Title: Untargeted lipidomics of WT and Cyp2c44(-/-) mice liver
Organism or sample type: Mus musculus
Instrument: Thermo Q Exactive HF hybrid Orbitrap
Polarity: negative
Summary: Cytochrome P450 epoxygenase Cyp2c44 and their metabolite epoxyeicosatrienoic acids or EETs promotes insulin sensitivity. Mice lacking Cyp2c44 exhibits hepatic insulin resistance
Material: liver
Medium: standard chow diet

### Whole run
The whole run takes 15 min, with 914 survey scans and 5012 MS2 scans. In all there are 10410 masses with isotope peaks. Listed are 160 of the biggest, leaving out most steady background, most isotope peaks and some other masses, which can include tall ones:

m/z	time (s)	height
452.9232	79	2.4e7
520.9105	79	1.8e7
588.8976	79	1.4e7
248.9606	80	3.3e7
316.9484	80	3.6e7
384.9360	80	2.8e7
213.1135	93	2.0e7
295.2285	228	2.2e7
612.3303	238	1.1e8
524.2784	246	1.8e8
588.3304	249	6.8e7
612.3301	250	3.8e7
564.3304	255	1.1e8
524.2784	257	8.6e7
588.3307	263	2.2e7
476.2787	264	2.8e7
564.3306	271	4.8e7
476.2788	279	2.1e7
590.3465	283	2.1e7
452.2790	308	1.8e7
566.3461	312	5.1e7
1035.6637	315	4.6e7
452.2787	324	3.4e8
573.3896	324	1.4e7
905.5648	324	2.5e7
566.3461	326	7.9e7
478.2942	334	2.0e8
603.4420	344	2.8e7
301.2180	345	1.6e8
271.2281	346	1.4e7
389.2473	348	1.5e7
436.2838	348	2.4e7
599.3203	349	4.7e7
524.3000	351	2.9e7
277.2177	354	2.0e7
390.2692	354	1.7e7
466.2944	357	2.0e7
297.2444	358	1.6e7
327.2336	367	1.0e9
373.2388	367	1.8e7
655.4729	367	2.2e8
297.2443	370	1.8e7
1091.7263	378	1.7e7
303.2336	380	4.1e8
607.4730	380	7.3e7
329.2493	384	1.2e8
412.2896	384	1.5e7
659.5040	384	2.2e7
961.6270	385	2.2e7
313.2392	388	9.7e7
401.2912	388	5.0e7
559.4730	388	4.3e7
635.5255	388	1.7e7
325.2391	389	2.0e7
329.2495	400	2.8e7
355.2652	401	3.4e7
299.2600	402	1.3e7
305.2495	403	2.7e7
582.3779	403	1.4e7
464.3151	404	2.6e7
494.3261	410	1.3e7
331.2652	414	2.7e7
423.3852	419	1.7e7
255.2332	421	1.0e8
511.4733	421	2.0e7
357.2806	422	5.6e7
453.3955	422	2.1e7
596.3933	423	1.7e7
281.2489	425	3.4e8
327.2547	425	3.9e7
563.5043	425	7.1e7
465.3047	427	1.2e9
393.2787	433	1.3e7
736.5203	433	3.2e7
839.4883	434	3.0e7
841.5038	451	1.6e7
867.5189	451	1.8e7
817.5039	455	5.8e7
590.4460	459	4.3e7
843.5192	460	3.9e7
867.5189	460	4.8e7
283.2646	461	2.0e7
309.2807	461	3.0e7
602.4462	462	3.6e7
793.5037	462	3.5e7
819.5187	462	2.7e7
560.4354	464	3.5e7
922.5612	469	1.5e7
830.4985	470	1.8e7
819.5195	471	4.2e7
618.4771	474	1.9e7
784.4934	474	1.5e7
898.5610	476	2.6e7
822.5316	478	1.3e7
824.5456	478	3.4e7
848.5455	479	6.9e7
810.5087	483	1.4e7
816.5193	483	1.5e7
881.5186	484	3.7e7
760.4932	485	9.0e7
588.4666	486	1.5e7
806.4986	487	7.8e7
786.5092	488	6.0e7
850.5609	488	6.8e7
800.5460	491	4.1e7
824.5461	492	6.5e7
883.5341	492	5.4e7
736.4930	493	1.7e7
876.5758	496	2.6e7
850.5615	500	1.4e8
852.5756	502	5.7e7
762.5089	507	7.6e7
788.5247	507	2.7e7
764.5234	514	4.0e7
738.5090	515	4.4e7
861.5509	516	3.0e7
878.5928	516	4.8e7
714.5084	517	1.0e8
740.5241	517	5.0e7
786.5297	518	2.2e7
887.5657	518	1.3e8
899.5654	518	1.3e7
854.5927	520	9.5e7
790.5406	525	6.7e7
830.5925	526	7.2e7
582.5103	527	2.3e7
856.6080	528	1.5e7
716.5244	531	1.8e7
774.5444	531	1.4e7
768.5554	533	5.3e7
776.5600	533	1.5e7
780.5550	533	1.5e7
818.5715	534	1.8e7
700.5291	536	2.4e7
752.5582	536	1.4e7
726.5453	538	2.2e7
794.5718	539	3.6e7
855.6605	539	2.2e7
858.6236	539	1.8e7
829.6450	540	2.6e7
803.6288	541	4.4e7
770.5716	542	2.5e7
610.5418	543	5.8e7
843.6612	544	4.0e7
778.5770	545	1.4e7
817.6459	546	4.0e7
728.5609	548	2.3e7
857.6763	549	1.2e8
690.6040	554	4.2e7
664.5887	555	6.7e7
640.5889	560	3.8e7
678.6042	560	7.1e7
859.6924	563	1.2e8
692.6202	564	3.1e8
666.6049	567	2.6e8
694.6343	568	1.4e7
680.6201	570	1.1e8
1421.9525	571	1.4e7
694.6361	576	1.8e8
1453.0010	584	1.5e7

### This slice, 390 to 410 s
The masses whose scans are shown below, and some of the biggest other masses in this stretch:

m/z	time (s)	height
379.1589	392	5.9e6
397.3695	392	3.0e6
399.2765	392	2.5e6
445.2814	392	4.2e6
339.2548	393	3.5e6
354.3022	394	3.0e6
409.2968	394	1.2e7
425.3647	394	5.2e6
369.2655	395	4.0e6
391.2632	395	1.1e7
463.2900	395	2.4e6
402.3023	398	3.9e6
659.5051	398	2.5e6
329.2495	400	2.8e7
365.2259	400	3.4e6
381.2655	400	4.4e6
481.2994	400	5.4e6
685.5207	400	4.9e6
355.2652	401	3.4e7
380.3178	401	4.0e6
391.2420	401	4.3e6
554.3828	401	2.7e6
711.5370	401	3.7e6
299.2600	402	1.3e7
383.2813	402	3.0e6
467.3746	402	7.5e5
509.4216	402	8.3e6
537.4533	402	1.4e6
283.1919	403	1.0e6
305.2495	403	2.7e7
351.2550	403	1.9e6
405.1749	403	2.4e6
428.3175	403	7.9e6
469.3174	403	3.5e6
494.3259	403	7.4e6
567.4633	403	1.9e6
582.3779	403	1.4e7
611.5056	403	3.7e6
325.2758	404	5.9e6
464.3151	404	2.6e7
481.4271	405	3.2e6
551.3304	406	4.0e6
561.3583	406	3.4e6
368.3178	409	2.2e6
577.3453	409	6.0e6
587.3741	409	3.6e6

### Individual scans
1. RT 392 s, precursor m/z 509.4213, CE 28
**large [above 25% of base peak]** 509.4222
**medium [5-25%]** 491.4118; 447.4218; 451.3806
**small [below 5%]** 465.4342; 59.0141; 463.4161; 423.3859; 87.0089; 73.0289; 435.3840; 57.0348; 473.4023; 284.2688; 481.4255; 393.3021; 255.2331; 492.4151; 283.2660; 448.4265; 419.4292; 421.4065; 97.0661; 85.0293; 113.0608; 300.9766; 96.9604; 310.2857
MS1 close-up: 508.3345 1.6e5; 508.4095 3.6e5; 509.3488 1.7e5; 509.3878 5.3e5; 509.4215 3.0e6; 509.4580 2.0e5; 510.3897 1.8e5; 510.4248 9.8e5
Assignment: Ion formula C31H57O5-; adduct and structure open. (p = 0.99).
Peak assignments:
509.4222: precursor
491.4118: C31H55O4- loss of H2O
481.4255: C30H57O4- loss of CO
473.4023: C31H53O3- loss of 2 H2O
463.4161: C30H55O3- loss of CH2O2
451.3806: C28H51O4- loss of C3H6O
447.4218: C30H55O2- loss of CH2O3
435.3840: C28H51O3- loss of C3H6O2
423.3859: C27H51O3- loss of C4H6O2
421.4065: C28H53O2- loss of C3H4O3
393.3021: C24H41O4- loss of C7H16O
255.2331: C16H31O2-
113.0608: C6H9O2-
97.0661: C6H9O-
87.0089: C3H3O3-
85.0293: C4H5O2-
73.0289: C3H5O2-
59.0141: C2H3O2-
57.0348: C3H5O-

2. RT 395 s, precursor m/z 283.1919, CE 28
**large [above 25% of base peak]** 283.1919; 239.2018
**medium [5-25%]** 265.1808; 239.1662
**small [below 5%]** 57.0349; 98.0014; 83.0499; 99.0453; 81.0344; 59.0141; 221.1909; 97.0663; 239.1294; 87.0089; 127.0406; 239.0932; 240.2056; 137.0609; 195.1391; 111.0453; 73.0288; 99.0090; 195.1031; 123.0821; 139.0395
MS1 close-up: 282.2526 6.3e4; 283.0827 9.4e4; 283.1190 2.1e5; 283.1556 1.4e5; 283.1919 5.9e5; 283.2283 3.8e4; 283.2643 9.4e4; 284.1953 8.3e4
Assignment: Ion C16H27O4-, likely [M-H]- of C16H28O4; structure open. (p = 0.89).
Peak assignments:
283.1919: precursor
265.1808: C16H25O3- loss of H2O
239.2018: C15H27O2- loss of CO2
239.1662: C14H23O3- loss of C2H4O
239.1294: C13H19O4- loss of C3H8
221.1909: C15H25O- loss of CH2O3
127.0406: C6H7O3- loss of C10H20O
99.0453: C5H7O2- loss of C11H20O2
97.0663: C6H9O- loss of C10H18O3
87.0089: C3H3O3- loss of C13H24O
83.0499: C5H7O-
81.0344: C5H5O-
59.0141: C2H3O2-
57.0349: C3H5O-

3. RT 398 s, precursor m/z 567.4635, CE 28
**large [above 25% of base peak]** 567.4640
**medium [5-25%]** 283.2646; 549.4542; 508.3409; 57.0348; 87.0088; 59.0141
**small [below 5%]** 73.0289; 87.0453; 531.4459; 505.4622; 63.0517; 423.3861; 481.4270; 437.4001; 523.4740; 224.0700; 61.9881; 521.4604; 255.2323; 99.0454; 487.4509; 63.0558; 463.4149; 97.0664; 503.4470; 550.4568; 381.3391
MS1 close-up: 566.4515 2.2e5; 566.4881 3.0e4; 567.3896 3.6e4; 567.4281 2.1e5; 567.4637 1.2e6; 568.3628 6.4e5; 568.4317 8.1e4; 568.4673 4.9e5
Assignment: Ion formula C34H63O6-; adduct and structure open. (p = 0.99).
Peak assignments:
567.4640: precursor
549.4542: C34H61O5- loss of H2O
523.4740: C33H63O4- loss of CO2
521.4604: C33H61O4- loss of CH2O2
505.4622: C33H61O3- loss of CH2O3
503.4470: C33H59O3- loss of CH2O2 + H2O
487.4509: C33H59O2- loss of CH4O4
481.4270: C30H57O4- loss of C4H6O2
463.4149: C30H55O3- loss of C4H8O3
437.4001: C28H53O3- loss of C6H10O3
423.3861: C27H51O3- loss of C7H12O3
381.3391: C24H45O3- loss of C10H18O3
283.2646: C18H35O2-
255.2323: C16H31O2-
99.0454: C5H7O2-
97.0664: C6H9O-
87.0453: C4H7O2-
87.0088: C3H3O3-
73.0289: C3H5O2-
59.0141: C2H3O2-
57.0348: C3H5O-

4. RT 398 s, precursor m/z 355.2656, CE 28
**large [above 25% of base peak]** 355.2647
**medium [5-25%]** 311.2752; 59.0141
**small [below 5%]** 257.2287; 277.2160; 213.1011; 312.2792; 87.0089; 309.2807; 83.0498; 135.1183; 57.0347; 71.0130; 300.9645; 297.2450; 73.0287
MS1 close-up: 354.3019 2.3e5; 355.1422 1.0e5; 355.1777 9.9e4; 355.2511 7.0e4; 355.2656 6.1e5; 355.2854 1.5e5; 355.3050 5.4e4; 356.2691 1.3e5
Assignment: Tentatively the lipid FA 24:6 (C24H36O2, [M-H]-). (p = 0.60) The spectrum may be mixed.
Peak assignments:
355.2647: precursor
311.2752: C23H35- loss of CO2
257.2287: C19H29- loss of C5H6O2
135.1183: C10H15-
83.0498: C5H7O-
71.0130: C3H3O2-
59.0141: C2H3O2-
57.0347: C3H5O-

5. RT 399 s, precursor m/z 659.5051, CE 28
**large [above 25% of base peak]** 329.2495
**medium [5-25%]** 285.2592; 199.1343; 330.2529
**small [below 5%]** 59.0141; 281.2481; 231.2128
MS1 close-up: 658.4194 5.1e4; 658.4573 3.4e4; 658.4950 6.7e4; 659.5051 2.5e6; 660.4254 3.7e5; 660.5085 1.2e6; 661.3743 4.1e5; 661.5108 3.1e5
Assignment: Ion formula C44H67O4-; adduct and structure open. (p = 0.96).
Peak assignments:
329.2495: C22H33O2-
285.2592: C21H33-
199.1343: C11H19O3-

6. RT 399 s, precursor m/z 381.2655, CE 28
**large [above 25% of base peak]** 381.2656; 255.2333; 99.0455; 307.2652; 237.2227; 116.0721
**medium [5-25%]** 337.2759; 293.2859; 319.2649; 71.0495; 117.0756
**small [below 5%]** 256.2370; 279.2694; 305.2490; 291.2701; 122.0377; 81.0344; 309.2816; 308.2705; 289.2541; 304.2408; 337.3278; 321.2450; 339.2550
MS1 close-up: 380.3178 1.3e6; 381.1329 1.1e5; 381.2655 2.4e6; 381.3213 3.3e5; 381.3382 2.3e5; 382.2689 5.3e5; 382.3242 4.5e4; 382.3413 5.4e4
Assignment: Ion C22H37O5-, likely [M-H]- of C22H38O5; structure open. (p = 0.90).
Peak assignments:
381.2656: precursor
337.2759: C21H37O3- loss of CO2
319.2649: C21H35O2- loss of CH2O3
307.2652: C20H35O2- loss of C2H2O3
305.2490: C20H33O2- loss of C2H4O3
293.2859: C20H37O- loss of C2O4
291.2701: C20H35O- loss of C2H2O4
279.2694: C19H35O- loss of C3H2O4
255.2333: C16H31O2- loss of C6H6O3
237.2227: C16H29O- loss of C6H8O4
99.0455: C5H7O2-
81.0344: C5H5O-
71.0495: C4H7O-

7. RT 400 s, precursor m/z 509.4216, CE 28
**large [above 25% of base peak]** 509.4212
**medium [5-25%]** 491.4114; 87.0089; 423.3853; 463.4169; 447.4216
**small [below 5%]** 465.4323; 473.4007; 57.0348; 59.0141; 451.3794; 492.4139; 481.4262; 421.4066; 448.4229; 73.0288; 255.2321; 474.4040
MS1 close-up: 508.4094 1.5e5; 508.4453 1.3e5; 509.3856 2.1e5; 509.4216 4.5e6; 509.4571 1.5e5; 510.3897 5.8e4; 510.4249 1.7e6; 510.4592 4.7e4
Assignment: Ion formula C31H57O5-; adduct and structure open. (p = 0.99).
Peak assignments:
509.4212: precursor
491.4114: C31H55O4- loss of H2O
481.4262: C30H57O4- loss of CO
473.4007: C31H53O3- loss of 2 H2O
465.4323: C30H57O3- loss of CO2
463.4169: C30H55O3- loss of CH2O2
451.3794: C28H51O4- loss of C3H6O
447.4216: C30H55O2- loss of CH2O3
423.3853: C27H51O3- loss of C4H6O2
421.4066: C28H53O2- loss of C3H4O3
87.0089: C3H3O3-
73.0288: C3H5O2-
59.0141: C2H3O2-
57.0348: C3H5O-

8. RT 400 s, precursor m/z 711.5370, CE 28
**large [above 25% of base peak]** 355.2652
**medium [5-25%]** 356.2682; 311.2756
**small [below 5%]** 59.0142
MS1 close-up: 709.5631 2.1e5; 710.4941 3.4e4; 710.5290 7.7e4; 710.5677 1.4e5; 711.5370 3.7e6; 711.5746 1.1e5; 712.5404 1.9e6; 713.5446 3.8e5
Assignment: Appears at about the same time as scan 4, and together they fit one molecule, C24H36O2, as [M-H]- there and [2M-H]- here. That would make the ion C48H71O4-.
Peak assignments:
355.2652: C24H35O2-
311.2756: C23H35-

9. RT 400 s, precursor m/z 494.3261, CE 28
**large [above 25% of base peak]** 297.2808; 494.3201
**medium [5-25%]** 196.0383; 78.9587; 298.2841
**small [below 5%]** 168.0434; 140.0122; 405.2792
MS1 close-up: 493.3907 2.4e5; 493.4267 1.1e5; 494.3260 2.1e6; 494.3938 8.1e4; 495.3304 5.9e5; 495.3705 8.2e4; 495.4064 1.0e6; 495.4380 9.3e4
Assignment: Level 3: LPE 19:0 | C24H50NO7P | [M-H]-.
Peak assignments:
494.3201: precursor
297.2808: C19H37O2- loss of C5H12NO5P
196.0383: C5H11NO5P-
78.9587: O3P-

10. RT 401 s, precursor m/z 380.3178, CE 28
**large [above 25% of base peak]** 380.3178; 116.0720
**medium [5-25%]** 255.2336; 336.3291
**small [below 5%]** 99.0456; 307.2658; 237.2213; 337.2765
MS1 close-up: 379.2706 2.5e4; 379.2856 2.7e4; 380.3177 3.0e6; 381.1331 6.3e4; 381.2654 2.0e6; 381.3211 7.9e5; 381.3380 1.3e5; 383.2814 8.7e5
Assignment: Ion C23H42NO3-, likely [M-H]- of C23H43NO3; structure open. (p = 0.99).
Peak assignments:
380.3178: precursor
336.3291: C22H42NO- loss of CO2
255.2336: C16H31O2- loss of C7H11NO
116.0720: C5H10NO2-
99.0456: C5H7O2-

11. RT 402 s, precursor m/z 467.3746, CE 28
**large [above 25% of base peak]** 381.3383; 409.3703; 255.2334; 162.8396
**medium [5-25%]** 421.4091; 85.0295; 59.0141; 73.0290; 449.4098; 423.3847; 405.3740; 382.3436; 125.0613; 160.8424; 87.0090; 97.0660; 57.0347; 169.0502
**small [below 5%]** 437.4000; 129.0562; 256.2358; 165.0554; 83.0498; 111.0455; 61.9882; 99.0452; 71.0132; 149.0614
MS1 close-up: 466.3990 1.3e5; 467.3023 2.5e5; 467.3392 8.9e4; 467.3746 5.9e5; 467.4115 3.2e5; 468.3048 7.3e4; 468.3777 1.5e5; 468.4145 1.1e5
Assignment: Tentative composition C28H51O5-. (p = 0.57) The spectrum may be mixed.
Peak assignments:
423.3847: C27H51O3- loss of CO2
409.3703: C26H49O3- loss of C2H2O2
405.3740: C27H49O2- loss of CH2O3
381.3383: C24H45O3- loss of C4H6O2
255.2334: C16H31O2-
169.0502: C8H9O4-
129.0562: C6H9O3-
125.0613: C7H9O2-
97.0660: C6H9O-
87.0090: C3H3O3-
85.0295: C4H5O2-
73.0290: C3H5O2-
59.0141: C2H3O2-
57.0347: C3H5O-

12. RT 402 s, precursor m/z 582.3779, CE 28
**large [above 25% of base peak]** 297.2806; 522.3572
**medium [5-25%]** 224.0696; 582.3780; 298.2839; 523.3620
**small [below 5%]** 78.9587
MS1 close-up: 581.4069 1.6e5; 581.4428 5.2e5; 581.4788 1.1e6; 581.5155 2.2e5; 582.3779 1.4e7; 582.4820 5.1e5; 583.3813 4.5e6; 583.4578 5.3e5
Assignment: Fragments are those of a lysophosphatidylcholine. Mass fits LPC 19:0, C27H56NO7P, as [M+HCOO]-.
Peak assignments:
582.3780: precursor
522.3572: C26H53NO7P- loss of C2H4O2
297.2806: C19H37O2-
224.0696: C7H15NO5P-

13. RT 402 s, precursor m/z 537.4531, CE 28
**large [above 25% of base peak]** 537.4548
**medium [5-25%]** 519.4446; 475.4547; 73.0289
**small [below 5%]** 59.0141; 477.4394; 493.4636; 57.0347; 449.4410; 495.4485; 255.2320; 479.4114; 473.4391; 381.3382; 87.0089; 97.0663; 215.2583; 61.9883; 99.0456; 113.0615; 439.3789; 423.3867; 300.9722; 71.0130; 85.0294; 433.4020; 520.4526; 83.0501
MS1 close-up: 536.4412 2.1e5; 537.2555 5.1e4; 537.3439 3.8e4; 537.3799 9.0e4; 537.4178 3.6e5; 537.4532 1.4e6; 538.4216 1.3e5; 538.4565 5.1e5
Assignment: Ion formula C33H61O5-; adduct and structure open. (p = 0.96).
Peak assignments:
537.4548: precursor
519.4446: C33H59O4- loss of H2O
493.4636: C32H61O3- loss of CO2
479.4114: C30H55O4- loss of C3H6O
475.4547: C32H59O2- loss of CH2O3
473.4391: C32H57O2- loss of CH2O2 + H2O
439.3789: C27H51O4- loss of C6H10O
423.3867: C27H51O3- loss of C6H10O2
381.3382: C24H45O3- loss of C9H16O2
113.0615: C6H9O2-
99.0456: C5H7O2-
97.0663: C6H9O-
87.0089: C3H3O3-
85.0294: C4H5O2-
83.0501: C5H7O-
73.0289: C3H5O2-
71.0130: C3H3O2-
59.0141: C2H3O2-
57.0347: C3H5O-

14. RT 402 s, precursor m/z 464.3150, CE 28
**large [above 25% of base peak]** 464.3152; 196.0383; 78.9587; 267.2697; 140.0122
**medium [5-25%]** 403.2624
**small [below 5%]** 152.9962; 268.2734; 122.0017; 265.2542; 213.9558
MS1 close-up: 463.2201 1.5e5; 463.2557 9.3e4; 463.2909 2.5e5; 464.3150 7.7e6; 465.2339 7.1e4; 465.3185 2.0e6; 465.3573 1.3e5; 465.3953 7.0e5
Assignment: Ion formula C23H47NO6P-; adduct and structure open. (p = 1.00).
Peak assignments:
464.3152: precursor
403.2624: C21H40O5P- loss of C2H7NO
267.2697: C18H35O- loss of C5H12NO5P
196.0383: C5H11NO5P-
152.9962: C3H6O5P-
140.0122: C2H7NO4P-
78.9587: O3P-

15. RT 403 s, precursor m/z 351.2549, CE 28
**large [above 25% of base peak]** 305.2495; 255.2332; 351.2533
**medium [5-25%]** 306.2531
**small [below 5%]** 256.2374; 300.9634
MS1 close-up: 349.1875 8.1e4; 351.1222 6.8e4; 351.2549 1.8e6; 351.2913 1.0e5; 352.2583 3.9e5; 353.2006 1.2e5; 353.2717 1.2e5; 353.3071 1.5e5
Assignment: Tentative composition C21H35O4-. (p = 0.76).
Peak assignments:
351.2533: precursor
305.2495: C20H33O2- loss of CH2O2
255.2332: C16H31O2- loss of C5H4O2

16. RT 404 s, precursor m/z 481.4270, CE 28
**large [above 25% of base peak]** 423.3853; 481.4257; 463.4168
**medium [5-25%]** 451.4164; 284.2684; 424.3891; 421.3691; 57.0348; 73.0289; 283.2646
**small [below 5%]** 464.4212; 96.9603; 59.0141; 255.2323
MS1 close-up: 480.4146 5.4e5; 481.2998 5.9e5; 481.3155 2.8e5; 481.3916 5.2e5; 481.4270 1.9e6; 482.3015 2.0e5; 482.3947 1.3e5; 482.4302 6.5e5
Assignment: This mass peaks at the same time as that of scan 1, which has this ion among its fragments, so it may be a piece broken off in the ion source. Without that clue: Ion formula C30H57O4-; adduct and structure open. (p = 0.95).
Peak assignments:
481.4257: precursor
463.4168: C30H55O3- loss of H2O
451.4164: C29H55O3- loss of CH2O
423.3853: C27H51O3- loss of C3H6O
421.3691: C27H49O3- loss of C3H8O
283.2646: C18H35O2- loss of C12H22O2
73.0289: C3H5O2-
57.0348: C3H5O-

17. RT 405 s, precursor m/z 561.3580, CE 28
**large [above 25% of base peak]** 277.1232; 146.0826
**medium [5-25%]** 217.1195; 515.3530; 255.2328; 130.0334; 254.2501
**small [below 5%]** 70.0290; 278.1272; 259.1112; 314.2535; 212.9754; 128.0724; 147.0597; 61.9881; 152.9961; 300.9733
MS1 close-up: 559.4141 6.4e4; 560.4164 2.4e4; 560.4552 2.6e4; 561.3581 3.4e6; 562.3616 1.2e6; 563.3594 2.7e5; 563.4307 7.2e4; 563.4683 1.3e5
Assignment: Ion formula C28H53N2O7S-; adduct and structure open. (p = 0.91).
Peak assignments:
515.3530: C27H51N2O5S- loss of CH2O2
255.2328: C16H31O2-
254.2501: C16H32NO-
217.1195: C9H17N2O4-
146.0826: C6H12NO3-
130.0334: C5H8NOS-
70.0290: C3H4NO-

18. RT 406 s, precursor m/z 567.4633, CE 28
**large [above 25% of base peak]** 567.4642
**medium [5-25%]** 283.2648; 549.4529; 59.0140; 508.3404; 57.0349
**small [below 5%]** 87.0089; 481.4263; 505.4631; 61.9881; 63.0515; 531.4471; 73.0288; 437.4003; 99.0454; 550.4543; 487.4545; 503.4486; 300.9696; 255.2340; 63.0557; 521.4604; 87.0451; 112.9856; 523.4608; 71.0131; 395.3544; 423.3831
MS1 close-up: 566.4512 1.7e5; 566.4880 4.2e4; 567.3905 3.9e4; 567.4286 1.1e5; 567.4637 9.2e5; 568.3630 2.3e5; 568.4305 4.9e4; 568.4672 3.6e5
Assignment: Ion formula C34H63O6-; adduct and structure open. (p = 0.99).
Peak assignments:
567.4642: precursor
549.4529: C34H61O5- loss of H2O
521.4604: C33H61O4- loss of CH2O2
505.4631: C33H61O3- loss of CH2O3
503.4486: C33H59O3- loss of CH2O2 + H2O
487.4545: C33H59O2- loss of CH4O4
481.4263: C30H57O4- loss of C4H6O2
437.4003: C28H53O3- loss of C6H10O3
423.3831: C27H51O3- loss of C7H12O3
395.3544: C25H47O3- loss of C9H16O3
283.2648: C18H35O2-
255.2340: C16H31O2-
99.0454: C5H7O2-
87.0451: C4H7O2-
87.0089: C3H3O3-
73.0288: C3H5O2-
71.0131: C3H3O2-
59.0140: C2H3O2-
57.0349: C3H5O-

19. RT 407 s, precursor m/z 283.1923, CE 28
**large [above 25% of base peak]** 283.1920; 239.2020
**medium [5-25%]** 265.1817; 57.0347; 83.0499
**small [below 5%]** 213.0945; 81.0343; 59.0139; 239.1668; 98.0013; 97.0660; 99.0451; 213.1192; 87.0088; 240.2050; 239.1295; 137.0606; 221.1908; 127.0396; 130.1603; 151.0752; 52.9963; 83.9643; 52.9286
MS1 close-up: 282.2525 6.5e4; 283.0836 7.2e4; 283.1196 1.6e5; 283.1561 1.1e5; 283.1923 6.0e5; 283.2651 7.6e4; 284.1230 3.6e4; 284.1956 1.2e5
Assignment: Ion C16H27O4-, likely [M-H]- of C16H28O4; structure open. (p = 0.89).
Peak assignments:
283.1920: precursor
265.1817: C16H25O3- loss of H2O
239.2020: C15H27O2- loss of CO2
99.0451: C5H7O2- loss of C11H20O2
97.0660: C6H9O- loss of C10H18O3
87.0088: C3H3O3- loss of C13H24O
83.0499: C5H7O-
81.0343: C5H5O-
59.0139: C2H3O2-
57.0347: C3H5O-

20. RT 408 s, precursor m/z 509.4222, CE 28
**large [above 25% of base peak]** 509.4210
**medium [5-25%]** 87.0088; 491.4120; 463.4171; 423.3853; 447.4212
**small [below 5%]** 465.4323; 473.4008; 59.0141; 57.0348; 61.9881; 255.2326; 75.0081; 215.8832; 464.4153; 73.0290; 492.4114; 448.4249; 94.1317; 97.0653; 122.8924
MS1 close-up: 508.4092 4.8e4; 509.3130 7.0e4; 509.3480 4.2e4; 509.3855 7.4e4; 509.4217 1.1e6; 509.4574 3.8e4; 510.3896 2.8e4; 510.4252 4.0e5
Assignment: Ion formula C31H57O5-; adduct and structure open. (p = 0.99).
Peak assignments:
509.4210: precursor
491.4120: C31H55O4- loss of H2O
473.4008: C31H53O3- loss of 2 H2O
465.4323: C30H57O3- loss of CO2
463.4171: C30H55O3- loss of CH2O2
447.4212: C30H55O2- loss of CH2O3
423.3853: C27H51O3- loss of C4H6O2
255.2326: C16H31O2-
97.0653: C6H9O-
87.0088: C3H3O3-
75.0081: C2H3O3-
73.0290: C3H5O2-
59.0141: C2H3O2-
57.0348: C3H5O-

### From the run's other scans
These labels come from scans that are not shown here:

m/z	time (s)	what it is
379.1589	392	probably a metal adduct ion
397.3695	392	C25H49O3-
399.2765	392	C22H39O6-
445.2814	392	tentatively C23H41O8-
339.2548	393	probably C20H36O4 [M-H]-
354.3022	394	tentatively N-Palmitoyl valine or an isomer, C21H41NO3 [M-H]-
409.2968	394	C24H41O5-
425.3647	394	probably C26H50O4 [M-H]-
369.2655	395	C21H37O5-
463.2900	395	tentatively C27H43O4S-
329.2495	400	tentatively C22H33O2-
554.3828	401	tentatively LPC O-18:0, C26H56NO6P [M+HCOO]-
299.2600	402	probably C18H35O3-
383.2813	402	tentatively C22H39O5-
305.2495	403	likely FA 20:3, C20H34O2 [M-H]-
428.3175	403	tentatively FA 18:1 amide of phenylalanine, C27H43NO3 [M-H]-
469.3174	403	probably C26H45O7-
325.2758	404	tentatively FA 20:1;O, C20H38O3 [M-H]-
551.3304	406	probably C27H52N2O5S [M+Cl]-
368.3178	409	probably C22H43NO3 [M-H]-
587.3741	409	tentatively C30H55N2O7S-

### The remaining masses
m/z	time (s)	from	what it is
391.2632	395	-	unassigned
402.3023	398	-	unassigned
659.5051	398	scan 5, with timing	probably [2M-H]- of the molecule that gives 329.2495 (tentatively C22H34O2)
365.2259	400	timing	probably [M+Cl]- of the molecule that gives 329.2495 (tentatively C22H34O2)
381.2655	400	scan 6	probably C22H38O5 [M-H]-
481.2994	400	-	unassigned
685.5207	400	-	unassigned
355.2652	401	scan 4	tentatively FA 24:6, C24H36O2 [M-H]- (the spectrum may be mixed)
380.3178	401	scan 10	probably C23H43NO3 [M-H]-
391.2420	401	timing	probably [M+Cl]- of the molecule that gives 355.2652 (tentatively FA 24:6)
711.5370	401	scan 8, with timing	probably [2M-H]- of the molecule that gives 355.2652 (tentatively FA 24:6)
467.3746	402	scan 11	tentatively C28H51O5- (the spectrum may be mixed)
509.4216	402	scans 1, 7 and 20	C31H57O5-
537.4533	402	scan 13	C33H61O5-
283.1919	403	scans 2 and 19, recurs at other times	probably C16H28O4 [M-H]- (perhaps background, or a peak's tail)
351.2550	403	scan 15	tentatively C21H35O4-
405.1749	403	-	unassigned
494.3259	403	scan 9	LPE 19:0, C24H50NO7P [M-H]-
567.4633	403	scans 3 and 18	C34H63O6-
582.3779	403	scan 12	LPC 19:0, C27H56NO7P [M+HCOO]-
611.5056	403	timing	probably [2M-H]- of the molecule that gives 305.2495 (likely FA 20:3)
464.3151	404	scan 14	C23H47NO6P-
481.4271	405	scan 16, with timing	C30H57O4-, probably an in-source fragment of the molecule that gives 509.4216 (C31H57O5-)
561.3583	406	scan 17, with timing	probably [M+HCOO]- of the molecule that gives 551.3304 (C27H52N2O5S)
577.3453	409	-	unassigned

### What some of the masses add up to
- At 400 s, 3 masses probably come from one molecule, C22H34O2: 329.2495 [M-H]-, 365.2259 [M+Cl]- and 659.5051 [2M-H]-.
- At 401 s, 3 masses probably come from one molecule, tentatively FA 24:6 (C24H36O2): 355.2652 [M-H]-, 391.2420 [M+Cl]- and 711.5370 [2M-H]-.
- At 403 s, 2 masses probably come from one molecule, likely FA 20:3 (C20H34O2): 305.2495 [M-H]- and 611.5056 [2M-H]-.
- At 406 s, 2 masses probably come from one molecule, C27H52N2O5S: 551.3304 [M+Cl]- and 561.3583 [M+HCOO]-.